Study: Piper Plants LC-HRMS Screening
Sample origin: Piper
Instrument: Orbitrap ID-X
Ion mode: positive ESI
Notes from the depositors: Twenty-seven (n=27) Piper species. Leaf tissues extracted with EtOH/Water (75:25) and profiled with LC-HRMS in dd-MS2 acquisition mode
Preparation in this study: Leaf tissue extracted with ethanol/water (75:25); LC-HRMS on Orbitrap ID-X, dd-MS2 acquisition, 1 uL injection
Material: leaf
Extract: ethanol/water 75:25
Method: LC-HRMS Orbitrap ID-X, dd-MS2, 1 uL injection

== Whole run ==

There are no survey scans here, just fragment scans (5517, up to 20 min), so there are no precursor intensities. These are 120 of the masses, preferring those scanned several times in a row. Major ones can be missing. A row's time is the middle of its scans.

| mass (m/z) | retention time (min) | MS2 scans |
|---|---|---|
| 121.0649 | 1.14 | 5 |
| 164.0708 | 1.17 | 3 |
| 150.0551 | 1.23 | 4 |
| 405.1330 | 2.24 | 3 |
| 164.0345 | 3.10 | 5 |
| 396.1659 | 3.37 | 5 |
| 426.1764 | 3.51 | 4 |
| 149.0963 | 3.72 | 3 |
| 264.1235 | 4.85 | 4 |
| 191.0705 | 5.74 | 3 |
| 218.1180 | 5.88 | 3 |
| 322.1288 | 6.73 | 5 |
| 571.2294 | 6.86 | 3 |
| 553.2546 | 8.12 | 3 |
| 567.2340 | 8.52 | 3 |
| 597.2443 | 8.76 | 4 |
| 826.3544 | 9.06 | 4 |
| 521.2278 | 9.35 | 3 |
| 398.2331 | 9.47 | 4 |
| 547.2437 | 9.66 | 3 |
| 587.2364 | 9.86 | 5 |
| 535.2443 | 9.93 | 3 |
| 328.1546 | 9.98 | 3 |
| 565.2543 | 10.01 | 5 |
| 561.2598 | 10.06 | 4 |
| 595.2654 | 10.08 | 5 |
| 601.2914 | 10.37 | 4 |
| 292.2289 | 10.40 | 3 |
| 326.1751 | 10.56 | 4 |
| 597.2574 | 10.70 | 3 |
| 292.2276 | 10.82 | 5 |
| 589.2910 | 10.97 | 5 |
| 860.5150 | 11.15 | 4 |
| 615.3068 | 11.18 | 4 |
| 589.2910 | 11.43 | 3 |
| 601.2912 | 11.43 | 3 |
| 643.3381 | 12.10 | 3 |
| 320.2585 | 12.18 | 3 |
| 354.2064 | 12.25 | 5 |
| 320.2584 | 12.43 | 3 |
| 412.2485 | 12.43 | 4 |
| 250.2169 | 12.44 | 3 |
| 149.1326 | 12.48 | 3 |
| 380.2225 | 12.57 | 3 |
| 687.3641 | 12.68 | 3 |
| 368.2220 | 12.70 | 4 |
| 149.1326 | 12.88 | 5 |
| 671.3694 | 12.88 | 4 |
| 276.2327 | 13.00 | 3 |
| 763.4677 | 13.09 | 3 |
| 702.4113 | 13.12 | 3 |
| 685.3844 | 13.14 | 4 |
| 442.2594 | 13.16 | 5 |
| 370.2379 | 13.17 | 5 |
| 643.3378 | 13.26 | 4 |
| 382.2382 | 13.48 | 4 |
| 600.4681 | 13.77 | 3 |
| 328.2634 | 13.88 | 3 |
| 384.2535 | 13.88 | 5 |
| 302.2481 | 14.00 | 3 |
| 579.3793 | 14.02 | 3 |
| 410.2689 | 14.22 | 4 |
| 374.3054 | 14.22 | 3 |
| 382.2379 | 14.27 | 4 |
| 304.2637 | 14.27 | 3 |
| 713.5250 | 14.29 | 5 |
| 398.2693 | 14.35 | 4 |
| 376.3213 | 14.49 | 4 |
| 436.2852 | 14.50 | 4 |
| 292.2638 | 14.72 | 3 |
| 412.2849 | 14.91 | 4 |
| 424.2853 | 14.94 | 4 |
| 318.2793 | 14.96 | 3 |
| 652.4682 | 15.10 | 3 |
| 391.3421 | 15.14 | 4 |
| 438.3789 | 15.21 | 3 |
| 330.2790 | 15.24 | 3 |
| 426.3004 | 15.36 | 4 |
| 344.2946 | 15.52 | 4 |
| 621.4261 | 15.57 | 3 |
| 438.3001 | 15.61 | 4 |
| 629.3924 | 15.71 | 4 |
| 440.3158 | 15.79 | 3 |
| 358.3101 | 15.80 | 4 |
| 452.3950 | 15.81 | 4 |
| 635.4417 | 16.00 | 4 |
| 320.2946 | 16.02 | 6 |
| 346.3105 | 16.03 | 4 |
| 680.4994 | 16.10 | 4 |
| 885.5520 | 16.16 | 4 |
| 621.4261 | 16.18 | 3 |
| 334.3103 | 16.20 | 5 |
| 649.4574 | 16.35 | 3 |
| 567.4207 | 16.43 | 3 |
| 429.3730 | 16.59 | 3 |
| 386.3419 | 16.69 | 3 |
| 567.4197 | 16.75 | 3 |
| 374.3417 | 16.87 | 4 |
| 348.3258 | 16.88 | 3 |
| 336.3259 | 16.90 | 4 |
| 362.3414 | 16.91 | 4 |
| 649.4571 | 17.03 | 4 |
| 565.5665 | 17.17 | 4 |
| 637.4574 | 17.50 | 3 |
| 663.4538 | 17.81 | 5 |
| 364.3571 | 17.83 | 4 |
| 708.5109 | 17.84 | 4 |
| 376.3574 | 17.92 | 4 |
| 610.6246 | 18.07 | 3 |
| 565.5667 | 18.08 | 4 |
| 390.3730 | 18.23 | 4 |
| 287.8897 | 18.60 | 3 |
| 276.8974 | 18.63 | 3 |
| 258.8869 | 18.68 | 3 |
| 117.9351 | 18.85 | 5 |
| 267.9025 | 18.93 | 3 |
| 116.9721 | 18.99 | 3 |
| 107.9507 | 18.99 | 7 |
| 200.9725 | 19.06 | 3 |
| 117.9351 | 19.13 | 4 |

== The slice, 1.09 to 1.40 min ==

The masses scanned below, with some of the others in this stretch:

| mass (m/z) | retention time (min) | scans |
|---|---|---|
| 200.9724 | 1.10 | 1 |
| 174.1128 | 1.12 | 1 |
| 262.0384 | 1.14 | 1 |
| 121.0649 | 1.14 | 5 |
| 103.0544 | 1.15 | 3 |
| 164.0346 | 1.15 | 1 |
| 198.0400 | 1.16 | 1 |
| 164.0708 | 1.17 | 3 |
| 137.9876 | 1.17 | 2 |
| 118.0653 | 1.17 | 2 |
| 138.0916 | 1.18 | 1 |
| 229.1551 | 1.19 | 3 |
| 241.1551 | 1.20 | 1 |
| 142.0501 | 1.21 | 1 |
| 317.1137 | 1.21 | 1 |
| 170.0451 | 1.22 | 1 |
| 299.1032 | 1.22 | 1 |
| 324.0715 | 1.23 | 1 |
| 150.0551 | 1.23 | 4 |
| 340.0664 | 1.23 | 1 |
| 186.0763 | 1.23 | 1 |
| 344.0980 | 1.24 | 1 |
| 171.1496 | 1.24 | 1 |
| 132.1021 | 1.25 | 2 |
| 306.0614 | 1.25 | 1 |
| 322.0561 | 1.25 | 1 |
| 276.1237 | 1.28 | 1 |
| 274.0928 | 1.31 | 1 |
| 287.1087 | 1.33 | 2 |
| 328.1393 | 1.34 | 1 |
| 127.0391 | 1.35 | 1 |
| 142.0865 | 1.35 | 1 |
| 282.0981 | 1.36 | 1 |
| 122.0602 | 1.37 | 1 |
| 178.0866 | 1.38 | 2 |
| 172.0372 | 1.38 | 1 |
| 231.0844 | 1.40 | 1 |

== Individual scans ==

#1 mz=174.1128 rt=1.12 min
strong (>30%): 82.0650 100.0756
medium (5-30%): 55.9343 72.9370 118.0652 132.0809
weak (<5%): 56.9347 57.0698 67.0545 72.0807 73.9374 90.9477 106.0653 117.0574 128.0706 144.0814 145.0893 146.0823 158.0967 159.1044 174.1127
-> Ion C8H16NO3+, likely [M+H]+ of C8H15NO3; structure open. (p = 0.99). Class: Carboxylic acids and derivatives.
Annotated peaks:
- 82.0650 = C5H8N+ (C3H8O3 lost)
- 100.0756 = C5H10NO+ (C3H6O2 lost)
- 128.0706 = C6H10NO2+ (C2H6O lost)
- 174.1127 = C8H16NO3+ (precursor)

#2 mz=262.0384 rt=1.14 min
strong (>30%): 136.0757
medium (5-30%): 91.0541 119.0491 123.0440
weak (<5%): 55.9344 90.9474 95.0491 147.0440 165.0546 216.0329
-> Tentatively tyrosine O-sulfate, NC(Cc1ccc(OS(=O)(=O)O)cc1)C(=O)O (C9H11NO6S, [M+H]+). (p = 0.68). Class: Carboxylic acids and derivatives.
Structure candidates for C9H11NO6S [M+H]+, most likely first:
- tyrosine O-sulfate, NC(Cc1ccc(OS(=O)(=O)O)cc1)C(=O)O 68%
- none of these 32%
Annotated peaks:
- 91.0541 = C7H7+
- 119.0491 = C8H7O+
- 123.0440 = C7H7O2+
- 136.0757 = C8H10NO+
- 216.0329 = C8H10NO4S+ (CH2O2 lost)

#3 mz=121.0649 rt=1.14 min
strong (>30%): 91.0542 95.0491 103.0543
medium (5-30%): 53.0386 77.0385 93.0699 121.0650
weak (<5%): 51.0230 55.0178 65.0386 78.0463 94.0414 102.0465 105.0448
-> Ion formula C8H9O+; adduct and structure open. (p = 1.00).
Annotated peaks:
- 51.0230 = C4H3+ (C4H6O lost)
- 53.0386 = C4H5+ (C4H4O lost)
- 77.0385 = C6H5+ (C2H4O lost)
- 91.0542 = C7H7+ (CH2O lost)
- 93.0699 = C7H9+ (CO lost)
- 95.0491 = C6H7O+ (C2H2 lost)
- 103.0543 = C8H7+ (H2O lost)
- 121.0650 = C8H9O+ (precursor)

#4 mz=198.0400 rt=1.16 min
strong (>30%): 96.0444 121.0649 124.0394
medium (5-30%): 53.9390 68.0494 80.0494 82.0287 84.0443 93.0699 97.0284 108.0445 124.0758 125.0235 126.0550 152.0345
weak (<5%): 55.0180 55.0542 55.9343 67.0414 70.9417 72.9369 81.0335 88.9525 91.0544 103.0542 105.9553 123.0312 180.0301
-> Ion C8H8NO5+, likely [M+H]+ of C8H7NO5; structure open. (p = 0.92).
Annotated peaks:
- 55.0180 = C3H3O+
- 68.0494 = C4H6N+
- 80.0494 = C5H6N+
- 82.0287 = C4H4NO+
- 84.0443 = C4H6NO+
- 96.0444 = C5H6NO+
- 97.0284 = C5H5O2+
- 108.0445 = C6H6NO+ (C2H2O4 lost)
- 124.0394 = C6H6NO2+ (C2H2O3 lost)
- 125.0235 = C6H5O3+ (C2H3NO2 lost)
- 126.0550 = C6H8NO2+ (C2O3 lost)
- 152.0345 = C7H6NO3+ (CH2O2 lost)

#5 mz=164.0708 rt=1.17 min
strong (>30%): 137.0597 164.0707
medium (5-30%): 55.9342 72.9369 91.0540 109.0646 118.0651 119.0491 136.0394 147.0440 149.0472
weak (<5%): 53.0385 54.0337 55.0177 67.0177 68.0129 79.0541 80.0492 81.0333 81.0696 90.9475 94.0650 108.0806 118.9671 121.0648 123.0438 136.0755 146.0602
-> Ion formula C9H10NO2+; adduct and structure open. (p = 0.99).
Annotated peaks:
- 54.0337 = C3H4N+
- 55.0177 = C3H3O+
- 67.0177 = C4H3O+ (C5H7NO lost)
- 81.0333 = C5H5O+ (C4H5NO lost)
- 81.0696 = C6H9+ (C3HNO2 lost)
- 91.0540 = C7H7+ (C2H3NO2 lost)
- 94.0650 = C6H8N+ (C3H2O2 lost)
- 109.0646 = C7H9O+ (C2HNO lost)
- 118.0651 = C8H8N+ (CH2O2 lost)
- 119.0491 = C8H7O+ (CH3NO lost)
- 121.0648 = C8H9O+ (HNCO lost)
- 136.0394 = C7H6NO2+ (C2H4 lost)
- 137.0597 = C8H9O2+ (HCN lost)
- 146.0602 = C9H8NO+ (H2O lost)
- 147.0440 = C9H7O2+ (NH3 lost)
- 149.0472 = C8H7NO2+•
- 164.0707 = C9H10NO2+ (precursor)

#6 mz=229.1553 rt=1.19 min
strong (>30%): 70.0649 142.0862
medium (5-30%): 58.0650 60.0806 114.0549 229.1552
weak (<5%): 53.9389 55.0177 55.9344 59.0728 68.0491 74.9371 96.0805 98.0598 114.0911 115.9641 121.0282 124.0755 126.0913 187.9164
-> Ion formula C11H21N2O3+; adduct and structure open. (p = 0.99). Class: Carboxylic acids and derivatives.
Annotated peaks:
- 58.0650 = C3H8N+
- 60.0806 = C3H10N+
- 70.0649 = C4H8N+
- 114.0549 = C5H8NO2+
- 142.0862 = C7H12NO2+ (C4H9NO lost)
- 229.1552 = C11H21N2O3+ (precursor)

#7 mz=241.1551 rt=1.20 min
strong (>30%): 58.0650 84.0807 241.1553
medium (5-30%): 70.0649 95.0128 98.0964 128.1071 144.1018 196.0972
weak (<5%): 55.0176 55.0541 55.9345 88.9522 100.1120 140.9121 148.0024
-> Ion formula C12H21N2O3+; adduct and structure open. (p = 1.00). Class: Carboxylic acids and derivatives.
Annotated peaks:
- 58.0650 = C3H8N+
- 70.0649 = C4H8N+
- 84.0807 = C5H10N+
- 95.0128 = C5H3O2+
- 98.0964 = C6H12N+
- 100.1120 = C6H14N+
- 128.1071 = C7H14NO+
- 144.1018 = C7H14NO2+ (C5H7NO lost)
- 196.0972 = C10H14NO3+ (C2H7N lost)
- 241.1553 = C12H21N2O3+ (precursor)

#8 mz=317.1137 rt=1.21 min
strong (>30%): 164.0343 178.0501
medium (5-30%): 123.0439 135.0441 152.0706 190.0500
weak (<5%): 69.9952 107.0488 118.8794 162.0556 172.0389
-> Best ion formula, uncertain: C16H17N2O5+. (p = 0.83).
Annotated peaks:
- 107.0488 = C7H7O+
- 123.0439 = C7H7O2+
- 135.0441 = C8H7O2+
- 152.0706 = C8H10NO2+
- 164.0343 = C8H6NO3+
- 178.0501 = C9H8NO3+
- 190.0500 = C10H8NO3+

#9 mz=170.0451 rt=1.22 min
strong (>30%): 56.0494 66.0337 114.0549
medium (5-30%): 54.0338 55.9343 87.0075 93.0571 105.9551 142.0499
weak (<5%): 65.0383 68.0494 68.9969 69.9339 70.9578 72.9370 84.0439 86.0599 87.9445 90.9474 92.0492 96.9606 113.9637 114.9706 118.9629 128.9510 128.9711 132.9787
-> Ion formula C7H8NO4+; adduct and structure open. (p = 0.97).
Annotated peaks:
- 54.0338 = C3H4N+
- 56.0494 = C3H6N+
- 66.0337 = C4H4N+
- 68.0494 = C4H6N+
- 87.0075 = C3H3O3+ (C4H5NO lost)
- 92.0492 = C6H6N+ (CH2O4 lost)
- 114.0549 = C5H8NO2+ (C2O2 lost)
- 142.0499 = C6H8NO3+ (CO lost)

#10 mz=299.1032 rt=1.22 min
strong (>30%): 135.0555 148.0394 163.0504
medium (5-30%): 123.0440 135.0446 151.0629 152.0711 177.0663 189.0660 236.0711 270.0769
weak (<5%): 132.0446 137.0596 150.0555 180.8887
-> Best ion formula, uncertain: C16H15N2O4+. (p = 0.66).
Annotated peaks:
- 123.0440 = C7H7O2+
- 132.0446 = C8H6NO+
- 135.0446 = C8H7O2+
- 135.0555 = C7H7N2O+
- 148.0394 = C8H6NO2+
- 150.0555 = C8H8NO2+
- 152.0711 = C8H10NO2+
- 163.0504 = C8H7N2O2+
- 177.0663 = C9H9N2O2+
- 189.0660 = C10H9N2O2+
- 236.0711 = C15H10NO2+ (CH5NO2 lost)
- 270.0769 = C15H12NO4+ (CH3N lost)

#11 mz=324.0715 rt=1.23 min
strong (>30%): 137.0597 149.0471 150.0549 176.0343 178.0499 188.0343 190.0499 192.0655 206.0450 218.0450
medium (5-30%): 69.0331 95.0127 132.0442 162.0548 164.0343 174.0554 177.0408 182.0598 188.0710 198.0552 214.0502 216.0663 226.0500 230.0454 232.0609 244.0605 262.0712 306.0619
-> Ion C14H14NO8+, likely [M+H]+ of C14H13NO8; structure open. (p = 0.73).
Annotated peaks:
- 69.0331 = C4H5O+
- 95.0127 = C5H3O2+
- 132.0442 = C8H6NO+
- 137.0597 = C8H9O2+
- 149.0471 = C8H7NO2+•
- 150.0549 = C8H8NO2+
- 162.0548 = C9H8NO2+
- 164.0343 = C8H6NO3+
- 174.0554 = C10H8NO2+
- 176.0343 = C9H6NO3+
- 178.0499 = C9H8NO3+
- 182.0598 = C12H8NO+
- 188.0343 = C10H6NO3+
- 188.0710 = C11H10NO2+
- 190.0499 = C10H8NO3+
- 192.0655 = C10H10NO3+
- 198.0552 = C12H8NO2+
- 206.0450 = C10H8NO4+
- 214.0502 = C12H8NO3+
- 216.0663 = C12H10NO3+
- 218.0450 = C11H8NO4+
- 226.0500 = C13H8NO3+
- 230.0454 = C12H8NO4+ (C2H6O4 lost)
- 232.0609 = C12H10NO4+ (C2H4O4 lost)
- 244.0605 = C13H10NO4+ (CH4O4 lost)
- 262.0712 = C13H12NO5+ (CH2O3 lost)
- 306.0619 = C14H12NO7+ (H2O lost)

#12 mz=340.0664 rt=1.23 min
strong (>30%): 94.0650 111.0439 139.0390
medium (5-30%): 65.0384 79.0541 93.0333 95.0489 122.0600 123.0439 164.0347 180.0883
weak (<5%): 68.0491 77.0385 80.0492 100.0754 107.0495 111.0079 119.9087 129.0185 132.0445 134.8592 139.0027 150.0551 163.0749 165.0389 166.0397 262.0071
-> The ion is best explained as C14H14NO9+.
Annotated peaks:
- 65.0384 = C5H5+
- 79.0541 = C6H7+
- 93.0333 = C6H5O+
- 94.0650 = C6H8N+
- 95.0489 = C6H7O+
- 111.0439 = C6H7O2+
- 122.0600 = C7H8NO+
- 123.0439 = C7H7O2+
- 139.0390 = C7H7O3+
- 150.0551 = C8H8NO2+
- 164.0347 = C8H6NO3+

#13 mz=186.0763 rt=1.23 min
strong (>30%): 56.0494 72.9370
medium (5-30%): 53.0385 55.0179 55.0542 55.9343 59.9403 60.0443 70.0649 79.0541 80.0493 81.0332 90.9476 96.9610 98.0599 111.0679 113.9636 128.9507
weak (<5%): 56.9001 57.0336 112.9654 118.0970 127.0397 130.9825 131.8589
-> Ion formula C8H12NO4+; adduct and structure open. (p = 1.00).
Structure candidates for C8H13NO5 [M+H-H2O]+, most likely first:
- N2-Acetyl-aminoadipate, CC(=O)NC(CCCC(=O)O)C(=O)O 15%
- none of these 85%
Annotated peaks:
- 53.0385 = C4H5+
- 55.0179 = C3H3O+
- 55.0542 = C4H7+
- 56.0494 = C3H6N+
- 57.0336 = C3H5O+
- 60.0443 = C2H6NO+
- 70.0649 = C4H8N+
- 79.0541 = C6H7+
- 80.0493 = C5H6N+
- 81.0332 = C5H5O+
- 98.0599 = C5H8NO+ (C3H4O3 lost)
- 127.0397 = C6H7O3+ (C2H5NO lost)

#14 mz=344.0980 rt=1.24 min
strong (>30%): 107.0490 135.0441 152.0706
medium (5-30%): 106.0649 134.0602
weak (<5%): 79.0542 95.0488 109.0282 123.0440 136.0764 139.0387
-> Ion formula C14H18NO9+; adduct and structure open. (p = 0.98).
Annotated peaks:
- 106.0649 = C7H8N+
- 107.0490 = C7H7O+
- 134.0602 = C8H8NO+
- 135.0441 = C8H7O2+
- 152.0706 = C8H10NO2+

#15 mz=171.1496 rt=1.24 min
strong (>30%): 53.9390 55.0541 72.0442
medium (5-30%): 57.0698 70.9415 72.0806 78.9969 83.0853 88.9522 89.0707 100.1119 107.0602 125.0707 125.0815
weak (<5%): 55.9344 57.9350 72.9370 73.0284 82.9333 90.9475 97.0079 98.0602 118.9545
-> Ion C9H19N2O+, likely [M+H]+ of C9H18N2O; structure open. (p = 0.91).
Structure candidates for C9H18N2O [M+H]+, most likely first:
- 3-Cyclohexyl-1,1-dimethylurea, CN(C)C(=O)NC1CCCCC1 32%
- none of these 68%
Annotated peaks:
- 55.0541 = C4H7+
- 57.0698 = C4H9+
- 72.0442 = C3H6NO+ (C6H13N lost)
- 72.0806 = C4H10N+ (C5H9NO lost)
- 83.0853 = C6H11+ (C3H8N2O lost)
- 89.0707 = C3H9N2O+ (C6H10 lost)
- 98.0602 = C5H8NO+ (C4H11N lost)
- 100.1119 = C6H14N+ (C3H5NO lost)

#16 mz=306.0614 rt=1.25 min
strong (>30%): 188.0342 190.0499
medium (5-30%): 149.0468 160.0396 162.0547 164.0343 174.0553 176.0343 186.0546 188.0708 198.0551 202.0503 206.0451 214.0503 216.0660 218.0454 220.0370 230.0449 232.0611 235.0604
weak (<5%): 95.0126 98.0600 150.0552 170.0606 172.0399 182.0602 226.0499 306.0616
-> Elutes with scan 11, and the two masses fit one molecule, C14H13NO8, as [M+H]+ there and [M+H-H2O]+ here. So this ion is probably C14H12NO7+.
Annotated peaks:
- 95.0126 = C5H3O2+
- 150.0552 = C8H8NO2+
- 160.0396 = C9H6NO2+
- 162.0547 = C9H8NO2+
- 164.0343 = C8H6NO3+
- 172.0399 = C10H6NO2+
- 174.0553 = C10H8NO2+
- 176.0343 = C9H6NO3+
- 186.0546 = C11H8NO2+
- 188.0342 = C10H6NO3+
- 188.0708 = C11H10NO2+
- 190.0499 = C10H8NO3+
- 198.0551 = C12H8NO2+
- 202.0503 = C11H8NO3+
- 206.0451 = C10H8NO4+
- 214.0503 = C12H8NO3+ (C2H4O4 lost)
- 216.0660 = C12H10NO3+ (C2H2O4 lost)
- 218.0454 = C11H8NO4+ (C3H4O3 lost)
- 220.0370 = C11H8O5+•
- 230.0449 = C12H8NO4+ (C2H4O3 lost)
- 232.0611 = C12H10NO4+ (C2H2O3 lost)
- 235.0604 = C12H11O5+ (C2HNO2 lost)
- 306.0616 = C14H12NO7+ (precursor)

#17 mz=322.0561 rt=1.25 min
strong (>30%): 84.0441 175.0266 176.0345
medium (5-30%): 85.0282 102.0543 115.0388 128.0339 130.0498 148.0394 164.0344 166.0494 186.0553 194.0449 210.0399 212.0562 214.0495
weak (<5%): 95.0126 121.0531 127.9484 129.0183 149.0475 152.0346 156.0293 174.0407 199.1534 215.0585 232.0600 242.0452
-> Level 4: C14H12NO8+.
Annotated peaks:
- 84.0441 = C4H6NO+
- 85.0282 = C4H5O2+
- 95.0126 = C5H3O2+
- 115.0388 = C5H7O3+
- 128.0339 = C5H6NO3+
- 129.0183 = C5H5O4+
- 148.0394 = C8H6NO2+
- 164.0344 = C8H6NO3+
- 166.0494 = C8H8NO3+
- 175.0266 = C9H5NO3+•
- 176.0345 = C9H6NO3+
- 186.0553 = C11H8NO2+
- 194.0449 = C9H8NO4+
- 210.0399 = C9H8NO5+
- 214.0495 = C12H8NO3+

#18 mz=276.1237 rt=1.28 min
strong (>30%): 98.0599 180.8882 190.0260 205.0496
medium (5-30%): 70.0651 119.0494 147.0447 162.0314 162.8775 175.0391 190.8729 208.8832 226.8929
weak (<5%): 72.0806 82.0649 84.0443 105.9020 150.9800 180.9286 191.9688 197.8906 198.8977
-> [M+H]+ of C15H17NO4; a weak lead is COc1cc2c(cc1C=CC(=O)N1CCCC1)OCO2 or something close to it. (p = 0.50).
Structure candidates for C15H17NO4 [M+H]+, most likely first:
- COc1cc2c(cc1C=CC(=O)N1CCCC1)OCO2 23%
- COc1cc(C=CC(=O)N2CCCC2)cc2c1OCO2 5%
- none of these 72%
Annotated peaks:
- 70.0651 = C4H8N+
- 82.0649 = C5H8N+
- 84.0443 = C4H6NO+
- 98.0599 = C5H8NO+
- 119.0494 = C8H7O+
- 147.0447 = C9H7O2+
- 175.0391 = C10H7O3+
- 190.0260 = C10H6O4+•
- 205.0496 = C11H9O4+ (C4H9N lost)

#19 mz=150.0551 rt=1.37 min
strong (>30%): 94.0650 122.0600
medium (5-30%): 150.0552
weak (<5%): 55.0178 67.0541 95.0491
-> Ion formula C8H8NO2+; adduct and structure open. (p = 1.00).
Annotated peaks:
- 94.0650 = C6H8N+ (C2O2 lost)
- 122.0600 = C7H8NO+ (CO lost)
- 150.0552 = C8H8NO2+ (precursor)

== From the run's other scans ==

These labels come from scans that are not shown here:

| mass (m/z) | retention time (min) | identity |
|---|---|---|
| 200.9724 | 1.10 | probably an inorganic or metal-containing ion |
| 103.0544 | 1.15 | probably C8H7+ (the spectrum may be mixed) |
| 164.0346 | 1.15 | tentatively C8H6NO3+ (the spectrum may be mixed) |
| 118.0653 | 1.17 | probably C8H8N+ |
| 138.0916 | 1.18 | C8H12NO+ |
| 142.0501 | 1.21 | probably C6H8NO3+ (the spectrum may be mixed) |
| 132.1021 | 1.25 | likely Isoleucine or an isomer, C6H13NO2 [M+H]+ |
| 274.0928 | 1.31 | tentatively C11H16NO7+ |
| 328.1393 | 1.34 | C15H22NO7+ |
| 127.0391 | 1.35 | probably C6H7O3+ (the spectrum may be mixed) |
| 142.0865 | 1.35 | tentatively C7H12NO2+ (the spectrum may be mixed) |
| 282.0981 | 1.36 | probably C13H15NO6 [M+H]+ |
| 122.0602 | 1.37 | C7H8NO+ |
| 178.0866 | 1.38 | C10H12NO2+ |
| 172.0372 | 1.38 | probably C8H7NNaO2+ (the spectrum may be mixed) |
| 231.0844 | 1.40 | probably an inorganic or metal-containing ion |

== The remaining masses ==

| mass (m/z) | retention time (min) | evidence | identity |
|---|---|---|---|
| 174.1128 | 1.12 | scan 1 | probably C8H15NO3 [M+H]+ |
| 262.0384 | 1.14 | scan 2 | tentatively tyrosine O-sulfate, C9H11NO6S [M+H]+ |
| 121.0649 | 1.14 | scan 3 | C8H9O+ |
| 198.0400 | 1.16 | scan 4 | probably C8H7NO5 [M+H]+ |
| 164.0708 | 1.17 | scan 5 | C9H10NO2+ |
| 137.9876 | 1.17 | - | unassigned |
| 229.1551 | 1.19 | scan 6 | C11H21N2O3+ |
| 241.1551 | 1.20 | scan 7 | C12H21N2O3+ |
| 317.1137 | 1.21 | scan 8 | tentatively C16H17N2O5+ |
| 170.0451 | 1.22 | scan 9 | C7H8NO4+ |
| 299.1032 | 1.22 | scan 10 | tentatively C16H15N2O4+ |
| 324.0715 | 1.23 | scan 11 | probably C14H13NO8 [M+H]+ |
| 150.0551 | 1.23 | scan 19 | C8H8NO2+ |
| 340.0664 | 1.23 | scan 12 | C14H14NO9+ |
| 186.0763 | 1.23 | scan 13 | C8H12NO4+ |
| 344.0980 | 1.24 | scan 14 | C14H18NO9+ |
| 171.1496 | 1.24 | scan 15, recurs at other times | probably C9H18N2O [M+H]+ (perhaps background, or a peak's tail) |
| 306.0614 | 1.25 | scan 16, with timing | probably [M+H-H2O]+ of the molecule that gives 324.0715 (C14H13NO8) |
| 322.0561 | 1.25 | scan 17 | C14H12NO8+ |
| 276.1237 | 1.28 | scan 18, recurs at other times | tentatively COc1cc2c(cc1C=CC(=O)N1CCCC1)OCO2 or an isomer, C15H17NO4 [M+H]+ (perhaps background, or a peak's tail) |
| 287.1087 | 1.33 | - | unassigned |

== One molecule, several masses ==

- At 1.23 min, 2 masses probably come from one molecule, C14H13NO8: 324.0715 [M+H]+ and 306.0614 [M+H-H2O]+.